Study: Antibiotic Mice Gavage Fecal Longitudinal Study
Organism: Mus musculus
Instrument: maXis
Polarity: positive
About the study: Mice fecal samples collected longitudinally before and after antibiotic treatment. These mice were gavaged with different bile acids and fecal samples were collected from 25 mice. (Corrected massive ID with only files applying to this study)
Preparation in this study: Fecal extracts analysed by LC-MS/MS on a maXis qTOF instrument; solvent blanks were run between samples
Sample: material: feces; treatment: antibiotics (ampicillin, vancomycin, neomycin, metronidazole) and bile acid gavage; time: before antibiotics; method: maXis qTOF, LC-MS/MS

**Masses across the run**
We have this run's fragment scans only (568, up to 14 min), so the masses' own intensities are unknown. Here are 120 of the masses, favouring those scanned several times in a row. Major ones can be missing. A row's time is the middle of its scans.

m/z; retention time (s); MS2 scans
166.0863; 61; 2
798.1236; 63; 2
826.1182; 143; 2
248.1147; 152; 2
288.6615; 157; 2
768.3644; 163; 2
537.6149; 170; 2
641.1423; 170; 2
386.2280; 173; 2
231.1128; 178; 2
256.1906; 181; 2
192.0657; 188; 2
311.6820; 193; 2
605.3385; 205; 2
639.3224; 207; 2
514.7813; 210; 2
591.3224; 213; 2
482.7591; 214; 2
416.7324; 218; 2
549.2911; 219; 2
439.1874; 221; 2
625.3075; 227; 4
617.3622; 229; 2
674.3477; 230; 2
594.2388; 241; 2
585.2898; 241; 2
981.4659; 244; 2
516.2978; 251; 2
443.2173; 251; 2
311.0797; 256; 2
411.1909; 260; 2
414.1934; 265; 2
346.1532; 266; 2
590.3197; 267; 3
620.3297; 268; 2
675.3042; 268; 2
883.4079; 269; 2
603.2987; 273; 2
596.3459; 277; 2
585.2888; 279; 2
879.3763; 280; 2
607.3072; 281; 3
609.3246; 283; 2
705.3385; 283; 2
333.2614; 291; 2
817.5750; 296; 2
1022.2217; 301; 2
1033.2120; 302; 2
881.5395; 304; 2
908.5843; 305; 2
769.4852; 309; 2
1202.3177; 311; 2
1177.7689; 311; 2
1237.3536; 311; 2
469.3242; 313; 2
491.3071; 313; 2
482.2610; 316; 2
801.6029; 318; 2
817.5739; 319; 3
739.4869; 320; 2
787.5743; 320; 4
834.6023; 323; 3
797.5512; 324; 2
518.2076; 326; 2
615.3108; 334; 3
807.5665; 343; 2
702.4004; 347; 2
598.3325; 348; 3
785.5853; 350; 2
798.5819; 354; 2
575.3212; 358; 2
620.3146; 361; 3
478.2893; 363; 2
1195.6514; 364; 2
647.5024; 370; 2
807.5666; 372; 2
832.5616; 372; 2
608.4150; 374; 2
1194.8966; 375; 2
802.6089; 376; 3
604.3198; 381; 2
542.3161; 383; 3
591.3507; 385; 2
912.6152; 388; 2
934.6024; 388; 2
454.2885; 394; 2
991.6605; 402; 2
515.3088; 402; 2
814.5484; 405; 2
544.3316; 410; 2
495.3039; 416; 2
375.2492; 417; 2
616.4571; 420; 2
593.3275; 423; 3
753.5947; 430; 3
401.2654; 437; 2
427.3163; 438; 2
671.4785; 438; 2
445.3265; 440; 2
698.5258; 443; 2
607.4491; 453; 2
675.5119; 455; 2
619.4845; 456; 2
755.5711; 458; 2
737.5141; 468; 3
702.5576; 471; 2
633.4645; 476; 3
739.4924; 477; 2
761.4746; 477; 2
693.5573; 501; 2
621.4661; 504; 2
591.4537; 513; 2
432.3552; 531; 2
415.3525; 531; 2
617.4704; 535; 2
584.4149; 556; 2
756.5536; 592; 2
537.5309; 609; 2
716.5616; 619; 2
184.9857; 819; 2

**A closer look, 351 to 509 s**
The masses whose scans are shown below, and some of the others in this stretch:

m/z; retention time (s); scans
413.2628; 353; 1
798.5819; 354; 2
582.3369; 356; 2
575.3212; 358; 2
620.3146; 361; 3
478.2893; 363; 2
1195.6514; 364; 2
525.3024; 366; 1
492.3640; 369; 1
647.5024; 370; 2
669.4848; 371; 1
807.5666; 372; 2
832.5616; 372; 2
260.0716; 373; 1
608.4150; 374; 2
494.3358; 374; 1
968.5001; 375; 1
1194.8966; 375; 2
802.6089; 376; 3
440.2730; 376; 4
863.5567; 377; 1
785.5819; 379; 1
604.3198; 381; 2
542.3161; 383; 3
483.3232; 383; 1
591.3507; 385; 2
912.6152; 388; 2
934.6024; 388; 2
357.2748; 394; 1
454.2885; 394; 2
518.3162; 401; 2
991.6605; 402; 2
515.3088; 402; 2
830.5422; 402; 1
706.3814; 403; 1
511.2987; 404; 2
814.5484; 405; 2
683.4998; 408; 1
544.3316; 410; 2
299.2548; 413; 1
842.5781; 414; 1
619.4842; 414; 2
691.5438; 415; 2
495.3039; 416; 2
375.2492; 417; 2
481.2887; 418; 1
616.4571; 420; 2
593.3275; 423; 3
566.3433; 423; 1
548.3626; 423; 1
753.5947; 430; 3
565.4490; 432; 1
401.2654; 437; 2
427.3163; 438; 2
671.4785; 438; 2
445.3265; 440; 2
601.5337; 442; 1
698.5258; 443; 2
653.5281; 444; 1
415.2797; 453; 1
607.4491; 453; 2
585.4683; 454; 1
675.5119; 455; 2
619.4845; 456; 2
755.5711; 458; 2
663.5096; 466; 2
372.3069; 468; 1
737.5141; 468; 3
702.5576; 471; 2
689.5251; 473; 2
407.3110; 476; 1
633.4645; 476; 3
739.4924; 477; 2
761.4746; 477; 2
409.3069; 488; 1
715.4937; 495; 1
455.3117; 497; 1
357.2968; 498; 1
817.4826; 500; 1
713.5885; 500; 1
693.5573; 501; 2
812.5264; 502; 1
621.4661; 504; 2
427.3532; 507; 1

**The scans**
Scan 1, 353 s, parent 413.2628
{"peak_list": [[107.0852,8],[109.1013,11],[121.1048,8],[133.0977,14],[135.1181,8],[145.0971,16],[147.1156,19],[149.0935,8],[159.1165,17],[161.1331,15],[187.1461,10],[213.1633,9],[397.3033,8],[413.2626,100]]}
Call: Tentative composition C24H38NaO4+. Another ion of the same compound would help confirm this.
Peak assignments:
- 413.2626 = precursor
- 213.1633 = C16H21+
- 161.1331 = C12H17+
- 159.1165 = C12H15+
- 149.0935 = C8H14NaO+
- 109.1013 = C8H13+
- 107.0852 = C8H11+

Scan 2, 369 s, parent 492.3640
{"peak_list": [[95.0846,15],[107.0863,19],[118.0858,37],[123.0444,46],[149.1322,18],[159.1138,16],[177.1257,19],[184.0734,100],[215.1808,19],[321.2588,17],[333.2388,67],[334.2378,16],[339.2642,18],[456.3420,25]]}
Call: Losses from the precursor: 2 H2O to 456.3420. Small ions: 149.1322 C11H17+, 123.0444 C7H7O2+, 118.0858 C5H12NO2+, 107.0863 C8H11+, 95.0846 C7H11+.

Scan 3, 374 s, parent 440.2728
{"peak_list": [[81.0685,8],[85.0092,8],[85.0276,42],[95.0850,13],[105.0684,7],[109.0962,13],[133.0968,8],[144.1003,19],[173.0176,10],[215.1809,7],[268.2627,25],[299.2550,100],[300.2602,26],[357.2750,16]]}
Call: Losses from the precursor: C2H8NO4P to 299.2550. Small ions: 133.0968 C5H13N2O2+, 95.0850 C7H11+, 85.0276 C4H5O2+.

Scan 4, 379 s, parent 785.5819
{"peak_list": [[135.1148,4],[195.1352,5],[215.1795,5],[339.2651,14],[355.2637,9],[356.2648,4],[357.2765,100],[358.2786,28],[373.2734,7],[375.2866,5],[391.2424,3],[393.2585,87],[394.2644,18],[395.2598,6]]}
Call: Tentative composition C48H79O8+. The selected precursor is its M+2 isotope peak.

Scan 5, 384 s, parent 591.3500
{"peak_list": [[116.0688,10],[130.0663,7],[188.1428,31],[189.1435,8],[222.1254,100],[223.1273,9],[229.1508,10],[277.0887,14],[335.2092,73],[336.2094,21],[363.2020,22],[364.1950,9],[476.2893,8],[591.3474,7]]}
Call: Tentative composition C34H47N4O5+.
Peak assignments:
- 591.3474 = precursor
- 476.2893 = C29H38N3O3+
- 363.2020 = C18H27N4O4+
- 336.2094 = C23H28O2+•
- 277.0887 = C21H11N+•
- 222.1254 = C13H18O3+•
- 188.1428 = C13H18N+

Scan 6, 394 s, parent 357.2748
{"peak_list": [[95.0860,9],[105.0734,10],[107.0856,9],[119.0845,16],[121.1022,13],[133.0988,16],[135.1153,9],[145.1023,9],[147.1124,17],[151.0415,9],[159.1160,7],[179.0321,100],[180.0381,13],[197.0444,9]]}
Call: Small ions: 147.1124 C6H15N2O2+, 119.0845 C9H11+, 107.0856 C8H11+, 95.0860 C7H11+.

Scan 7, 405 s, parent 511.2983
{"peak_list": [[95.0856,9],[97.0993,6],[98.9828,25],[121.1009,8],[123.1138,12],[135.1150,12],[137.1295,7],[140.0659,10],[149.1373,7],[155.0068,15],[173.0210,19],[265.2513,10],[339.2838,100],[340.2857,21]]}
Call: Small ions: 121.1009 C9H13+, 95.0856 C7H11+.

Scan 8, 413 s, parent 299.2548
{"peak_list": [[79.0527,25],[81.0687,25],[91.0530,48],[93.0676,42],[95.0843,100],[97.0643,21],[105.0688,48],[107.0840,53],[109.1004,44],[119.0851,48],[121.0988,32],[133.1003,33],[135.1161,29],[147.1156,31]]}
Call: No annotation.

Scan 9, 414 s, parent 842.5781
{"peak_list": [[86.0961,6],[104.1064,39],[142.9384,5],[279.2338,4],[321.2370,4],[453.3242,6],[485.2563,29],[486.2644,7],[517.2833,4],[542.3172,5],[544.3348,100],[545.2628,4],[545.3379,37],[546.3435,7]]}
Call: Small ions: 104.1064 C5H14NO+, 86.0961 C5H12N+. Commonly read as 104.1064 (choline), though other structures fit.

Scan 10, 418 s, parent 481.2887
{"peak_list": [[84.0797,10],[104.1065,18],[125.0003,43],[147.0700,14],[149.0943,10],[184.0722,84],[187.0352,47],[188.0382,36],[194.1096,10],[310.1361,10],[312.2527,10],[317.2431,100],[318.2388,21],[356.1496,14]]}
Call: Small ions: 104.1065 C5H14NO+, 84.0797 C5H10N+. Commonly read as 104.1065 (choline), though other structures fit.

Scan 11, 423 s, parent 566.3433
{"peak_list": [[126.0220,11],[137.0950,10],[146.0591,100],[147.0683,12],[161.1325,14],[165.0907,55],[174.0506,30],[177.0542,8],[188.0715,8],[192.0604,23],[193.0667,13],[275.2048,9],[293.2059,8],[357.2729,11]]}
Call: Ion C34H48NO6+, likely [M+H]+ of C34H47NO6; structure open. A better scan would help confirm this.
Ranked candidates for C34H47NO6 [M+H]+:
- CC(CCC(=O)O)C1CCC2C3C(O)CC4CC(OC(=O)CC5C(=O)Nc6ccccc65)CCC4(C)C3CCC12C (in silico): 11%
- CC(CCC(=O)O)C1CCC2C3CC(O)C4CC(OC(=O)CC5C(=O)Nc6ccccc65)CCC4(C)C3CCC12C (in silico): 3%
- something else: 86%
Peak assignments:
- 188.0715 = C11H10NO2+
- 177.0542 = C10H9O3+
- 165.0907 = C10H13O2+
- 161.1325 = C12H17+
- 147.0683 = C9H9NO+•
- 146.0591 = C9H8NO+
- 137.0950 = C9H13O+

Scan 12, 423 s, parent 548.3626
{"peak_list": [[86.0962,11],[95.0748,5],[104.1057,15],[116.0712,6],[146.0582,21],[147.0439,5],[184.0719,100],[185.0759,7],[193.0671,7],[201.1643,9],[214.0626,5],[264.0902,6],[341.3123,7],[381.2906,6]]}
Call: Small ions: 116.0712 C5H10NO2+, 86.0962 C5H12N+.

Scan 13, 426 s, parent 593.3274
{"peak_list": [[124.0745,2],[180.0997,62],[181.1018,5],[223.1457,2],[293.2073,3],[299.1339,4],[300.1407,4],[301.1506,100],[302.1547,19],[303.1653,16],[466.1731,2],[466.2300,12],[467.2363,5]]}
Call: Ion C33H45N4O6+, likely [M+H]+ of C33H44N4O6; structure open. Likely class: Tetrapyrroles and derivatives.
Ranked candidates for C33H44N4O6 [M+H]+:
- Urobilinogen, CCC1=C(C)C(Cc2[nH]c(Cc3[nH]c(CC4NC(=O)C(C)=C4CC)c(C)c3CCC(=O)O)c(CCC(=O)O)c2C)NC1=O: 45%
- something else: 55%
Peak assignments:
- 466.2300 = C26H32N3O5+
- 303.1653 = C12H23N4O5+
- 301.1506 = C12H21N4O5+
- 299.1339 = C12H19N4O5+

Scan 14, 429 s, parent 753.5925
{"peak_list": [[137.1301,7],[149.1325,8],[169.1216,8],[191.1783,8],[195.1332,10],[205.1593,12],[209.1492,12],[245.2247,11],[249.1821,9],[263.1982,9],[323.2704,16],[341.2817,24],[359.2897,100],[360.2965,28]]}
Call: Small ions: 149.1325 C11H17+.

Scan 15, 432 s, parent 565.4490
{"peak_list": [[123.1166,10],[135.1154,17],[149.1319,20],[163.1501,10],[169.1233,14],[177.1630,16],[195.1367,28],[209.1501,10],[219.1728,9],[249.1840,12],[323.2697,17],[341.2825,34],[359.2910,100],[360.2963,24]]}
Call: Small ions: 149.1319 C11H17+, 123.1166 C9H15+.

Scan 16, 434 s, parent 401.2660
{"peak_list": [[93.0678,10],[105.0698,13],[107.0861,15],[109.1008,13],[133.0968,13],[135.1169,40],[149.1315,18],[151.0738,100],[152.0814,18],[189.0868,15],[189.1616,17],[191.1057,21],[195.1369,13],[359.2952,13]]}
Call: Composition C25H37O4+; not identified further. A better scan would help confirm this. Some main peaks are unassigned, so the spectrum may be mixed.

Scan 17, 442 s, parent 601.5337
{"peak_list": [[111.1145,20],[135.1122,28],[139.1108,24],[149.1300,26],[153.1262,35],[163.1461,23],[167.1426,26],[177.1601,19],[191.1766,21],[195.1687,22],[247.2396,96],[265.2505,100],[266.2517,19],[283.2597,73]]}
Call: Small ions: 135.1122 C5H15N2O2+.

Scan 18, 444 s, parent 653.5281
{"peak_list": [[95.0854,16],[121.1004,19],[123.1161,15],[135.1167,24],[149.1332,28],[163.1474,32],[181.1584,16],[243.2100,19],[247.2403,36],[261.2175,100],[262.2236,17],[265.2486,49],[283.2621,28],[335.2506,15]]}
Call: Tentative composition C39H73O7+.
Peak assignments:
- 283.2621 = C18H35O2+
- 247.2403 = C18H31+
- 243.2100 = C18H27+
- 181.1584 = C12H21O+
- 163.1474 = C12H19+
- 149.1332 = C11H17+
- 135.1167 = C10H15+
- 123.1161 = C9H15+
- 121.1004 = C9H13+
- 95.0854 = C7H11+

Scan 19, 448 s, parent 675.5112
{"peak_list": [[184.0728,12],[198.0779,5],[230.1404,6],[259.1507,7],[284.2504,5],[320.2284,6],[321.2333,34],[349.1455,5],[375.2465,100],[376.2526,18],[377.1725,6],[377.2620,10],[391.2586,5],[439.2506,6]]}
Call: Tentative composition C39H72NaO7+. Another ion of the same compound would help confirm this. Some main peaks are unassigned, so the spectrum may be mixed.

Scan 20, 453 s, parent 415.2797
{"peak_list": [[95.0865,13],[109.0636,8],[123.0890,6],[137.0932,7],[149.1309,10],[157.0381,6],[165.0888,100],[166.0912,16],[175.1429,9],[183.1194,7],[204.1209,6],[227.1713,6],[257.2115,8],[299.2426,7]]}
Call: Tentative composition C24H40NaO4+. A better scan would help confirm this.
Peak assignments:
- 257.2115 = C15H29O3+
- 165.0888 = C8H14NaO2+
- 137.0932 = C7H14NaO+
- 109.0636 = C7H9O+

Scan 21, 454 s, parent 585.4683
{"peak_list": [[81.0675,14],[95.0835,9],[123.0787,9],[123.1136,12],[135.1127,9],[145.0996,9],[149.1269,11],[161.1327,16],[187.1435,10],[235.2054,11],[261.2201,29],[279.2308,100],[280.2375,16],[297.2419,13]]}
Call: Tentative composition C34H65O7+.
Peak assignments:
- 297.2419 = C18H33O3+
- 279.2308 = C18H31O2+
- 261.2201 = C18H29O+
- 235.2054 = C16H27O+
- 161.1327 = C12H17+

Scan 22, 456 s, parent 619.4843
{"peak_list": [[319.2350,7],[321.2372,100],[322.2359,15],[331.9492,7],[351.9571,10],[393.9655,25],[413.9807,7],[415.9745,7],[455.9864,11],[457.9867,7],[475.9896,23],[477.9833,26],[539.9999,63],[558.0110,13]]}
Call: Composition C36H68NaO6+; not identified further. Some main peaks are unassigned, so the spectrum may be mixed.

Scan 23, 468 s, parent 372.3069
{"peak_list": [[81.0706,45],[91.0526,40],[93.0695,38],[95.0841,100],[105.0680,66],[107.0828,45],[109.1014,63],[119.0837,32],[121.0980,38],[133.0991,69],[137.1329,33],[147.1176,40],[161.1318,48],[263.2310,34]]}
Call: Composition C21H42NO4+; not identified further.

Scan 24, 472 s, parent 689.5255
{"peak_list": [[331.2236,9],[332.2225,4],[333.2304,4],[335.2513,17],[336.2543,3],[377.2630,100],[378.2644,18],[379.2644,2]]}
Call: Candidate ion formulas, none certain: C37H74N2O7P+, score 0.10.

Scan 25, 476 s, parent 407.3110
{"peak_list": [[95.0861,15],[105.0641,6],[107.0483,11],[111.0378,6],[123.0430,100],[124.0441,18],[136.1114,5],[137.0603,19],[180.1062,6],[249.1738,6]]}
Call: Small ions: 137.0603 C8H9O2+, 136.1114 C9H14N+, 95.0861 C7H11+.

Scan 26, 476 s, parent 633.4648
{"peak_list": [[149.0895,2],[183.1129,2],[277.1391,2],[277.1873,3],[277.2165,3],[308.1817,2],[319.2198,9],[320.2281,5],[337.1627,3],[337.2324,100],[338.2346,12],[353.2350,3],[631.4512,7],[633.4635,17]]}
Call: Tentative composition C36H66NaO7+.
Ranked candidates for C36H66O7 [M+Na]+:
- CCCCCC=CCC(O)C(O)CCCCCCCC(=O)OC(CCCCCCCC(=O)O)C(O)CC=CCCCCC (in silico): 6%
- CCCCCC=CCC(O)C(O)CCCCCCCC(=O)OC(CC=CCCCCC)C(O)CCCCCCCC(=O)O (in silico): 3%
- CCCCCCC(O)CC=CCCCCCCC(O)C(=O)OC(CCCCCCC=CCC(O)CCCCCC)C(=O)O (in silico): 3%
- something else: 88%
Peak assignments:
- 633.4635 = precursor
- 337.2324 = C18H34NaO4+

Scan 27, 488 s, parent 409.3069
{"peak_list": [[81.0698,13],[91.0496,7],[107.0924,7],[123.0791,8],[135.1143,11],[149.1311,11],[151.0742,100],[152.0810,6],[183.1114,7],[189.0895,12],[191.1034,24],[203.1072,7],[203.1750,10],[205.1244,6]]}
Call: Small ions: 152.0810 C7H10N3O+, 81.0698 C6H9+. Candidate ion formulas, none certain: C23H41N2O4+, score 0.14.

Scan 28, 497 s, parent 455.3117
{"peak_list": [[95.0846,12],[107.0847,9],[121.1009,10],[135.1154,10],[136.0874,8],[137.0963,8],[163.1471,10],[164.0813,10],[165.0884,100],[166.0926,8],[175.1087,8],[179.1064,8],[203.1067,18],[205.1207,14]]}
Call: Tentative composition C29H43O4+. A better scan would help confirm this. Some main peaks are unassigned, so the spectrum may be mixed.

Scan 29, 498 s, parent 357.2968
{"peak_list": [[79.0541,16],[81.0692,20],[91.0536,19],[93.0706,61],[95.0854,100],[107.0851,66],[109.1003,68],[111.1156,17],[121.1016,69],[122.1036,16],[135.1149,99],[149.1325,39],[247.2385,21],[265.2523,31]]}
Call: Ion C21H41O4+, likely [M+H]+ of C21H40O4; structure open.
Peak assignments:
- 265.2523 = C18H33O+
- 149.1325 = C11H17+
- 121.1016 = C9H13+
- 109.1003 = C8H13+
- 107.0851 = C8H11+
- 95.0854 = C7H11+
- 93.0706 = C7H9+
- 91.0536 = C7H7+
- 81.0692 = C6H9+
- 79.0541 = C6H7+

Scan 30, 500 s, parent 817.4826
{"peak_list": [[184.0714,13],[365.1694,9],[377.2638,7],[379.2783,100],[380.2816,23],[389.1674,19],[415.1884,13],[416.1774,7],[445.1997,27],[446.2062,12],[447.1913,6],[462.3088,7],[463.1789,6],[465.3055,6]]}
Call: Tentative composition C40H75NaO13P+. Another ion of the same compound would help confirm this.

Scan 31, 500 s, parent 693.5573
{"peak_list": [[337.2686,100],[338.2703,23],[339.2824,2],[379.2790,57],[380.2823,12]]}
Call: Candidate ion formulas, none certain: C37H78N2O7P+, score 0.09.

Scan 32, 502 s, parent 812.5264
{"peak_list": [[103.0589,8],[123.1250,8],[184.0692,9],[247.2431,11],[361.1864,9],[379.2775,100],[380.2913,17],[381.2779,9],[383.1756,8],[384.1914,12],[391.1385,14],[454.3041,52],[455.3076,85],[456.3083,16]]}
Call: Tentative composition C40H79NO13P+.
Peak assignments:
- 391.1385 = C20H23O8+
- 384.1914 = C19H31NO5P+
- 383.1756 = C23H28O3P+
- 380.2913 = C19H43NO4P+
- 361.1864 = C17H29O8+
- 247.2431 = C18H31+

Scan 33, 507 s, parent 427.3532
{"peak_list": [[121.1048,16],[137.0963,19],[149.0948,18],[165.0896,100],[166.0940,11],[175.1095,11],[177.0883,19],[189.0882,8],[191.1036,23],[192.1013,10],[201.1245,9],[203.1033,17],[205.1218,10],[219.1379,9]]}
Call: Small ions: 137.0963 C9H13O+.

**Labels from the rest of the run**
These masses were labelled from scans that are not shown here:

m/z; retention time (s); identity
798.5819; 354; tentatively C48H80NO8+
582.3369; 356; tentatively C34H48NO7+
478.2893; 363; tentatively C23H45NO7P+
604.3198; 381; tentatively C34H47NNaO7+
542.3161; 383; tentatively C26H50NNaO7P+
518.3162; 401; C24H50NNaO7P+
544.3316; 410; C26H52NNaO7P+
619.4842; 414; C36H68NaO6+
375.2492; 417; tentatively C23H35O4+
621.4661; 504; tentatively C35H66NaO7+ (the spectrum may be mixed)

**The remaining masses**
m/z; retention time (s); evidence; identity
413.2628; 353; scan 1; tentatively C24H38NaO4+
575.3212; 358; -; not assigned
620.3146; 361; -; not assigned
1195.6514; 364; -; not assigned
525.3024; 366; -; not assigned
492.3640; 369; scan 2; not assigned
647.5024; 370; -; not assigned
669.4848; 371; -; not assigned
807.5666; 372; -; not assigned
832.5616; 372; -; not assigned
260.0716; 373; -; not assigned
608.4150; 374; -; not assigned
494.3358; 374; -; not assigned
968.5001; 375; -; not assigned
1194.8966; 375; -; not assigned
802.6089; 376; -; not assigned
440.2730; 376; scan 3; not assigned
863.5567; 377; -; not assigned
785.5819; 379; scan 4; perhaps an isotope peak of C48H79O8+
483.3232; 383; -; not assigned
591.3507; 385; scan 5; tentatively C34H47N4O5+
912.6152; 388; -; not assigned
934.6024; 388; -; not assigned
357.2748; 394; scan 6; not assigned
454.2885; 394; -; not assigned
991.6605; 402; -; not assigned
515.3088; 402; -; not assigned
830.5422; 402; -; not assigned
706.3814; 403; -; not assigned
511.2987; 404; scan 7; not assigned
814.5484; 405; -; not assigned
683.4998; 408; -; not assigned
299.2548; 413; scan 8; not assigned
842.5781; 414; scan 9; not assigned
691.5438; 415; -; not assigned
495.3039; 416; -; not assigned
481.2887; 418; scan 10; not assigned
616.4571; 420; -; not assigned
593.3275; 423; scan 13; probably C33H44N4O6 [M+H]+
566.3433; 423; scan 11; probably C34H47NO6 [M+H]+
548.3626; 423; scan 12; not assigned
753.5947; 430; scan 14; not assigned
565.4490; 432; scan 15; not assigned
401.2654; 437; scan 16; probably C25H37O4+ (the spectrum may be mixed)
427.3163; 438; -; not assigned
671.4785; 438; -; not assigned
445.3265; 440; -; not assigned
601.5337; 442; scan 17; not assigned
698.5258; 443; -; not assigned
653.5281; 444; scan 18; tentatively C39H73O7+
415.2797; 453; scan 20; tentatively C24H40NaO4+
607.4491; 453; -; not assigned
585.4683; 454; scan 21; tentatively C34H65O7+
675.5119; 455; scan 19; tentatively C39H72NaO7+ (the spectrum may be mixed)
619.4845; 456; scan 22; probably C36H68NaO6+ (the spectrum may be mixed)
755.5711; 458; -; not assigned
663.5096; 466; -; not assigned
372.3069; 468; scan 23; probably C21H42NO4+
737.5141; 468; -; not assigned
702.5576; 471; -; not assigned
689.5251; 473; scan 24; not assigned
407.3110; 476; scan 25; not assigned
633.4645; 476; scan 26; tentatively C36H66NaO7+
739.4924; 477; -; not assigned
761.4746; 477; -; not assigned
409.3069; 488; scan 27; not assigned
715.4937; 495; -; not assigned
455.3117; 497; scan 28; tentatively C29H43O4+ (the spectrum may be mixed)
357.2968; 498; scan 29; probably C21H40O4 [M+H]+
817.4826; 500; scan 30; tentatively C40H75NaO13P+
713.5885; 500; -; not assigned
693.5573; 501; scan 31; not assigned
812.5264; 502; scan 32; tentatively C40H79NO13P+
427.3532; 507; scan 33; not assigned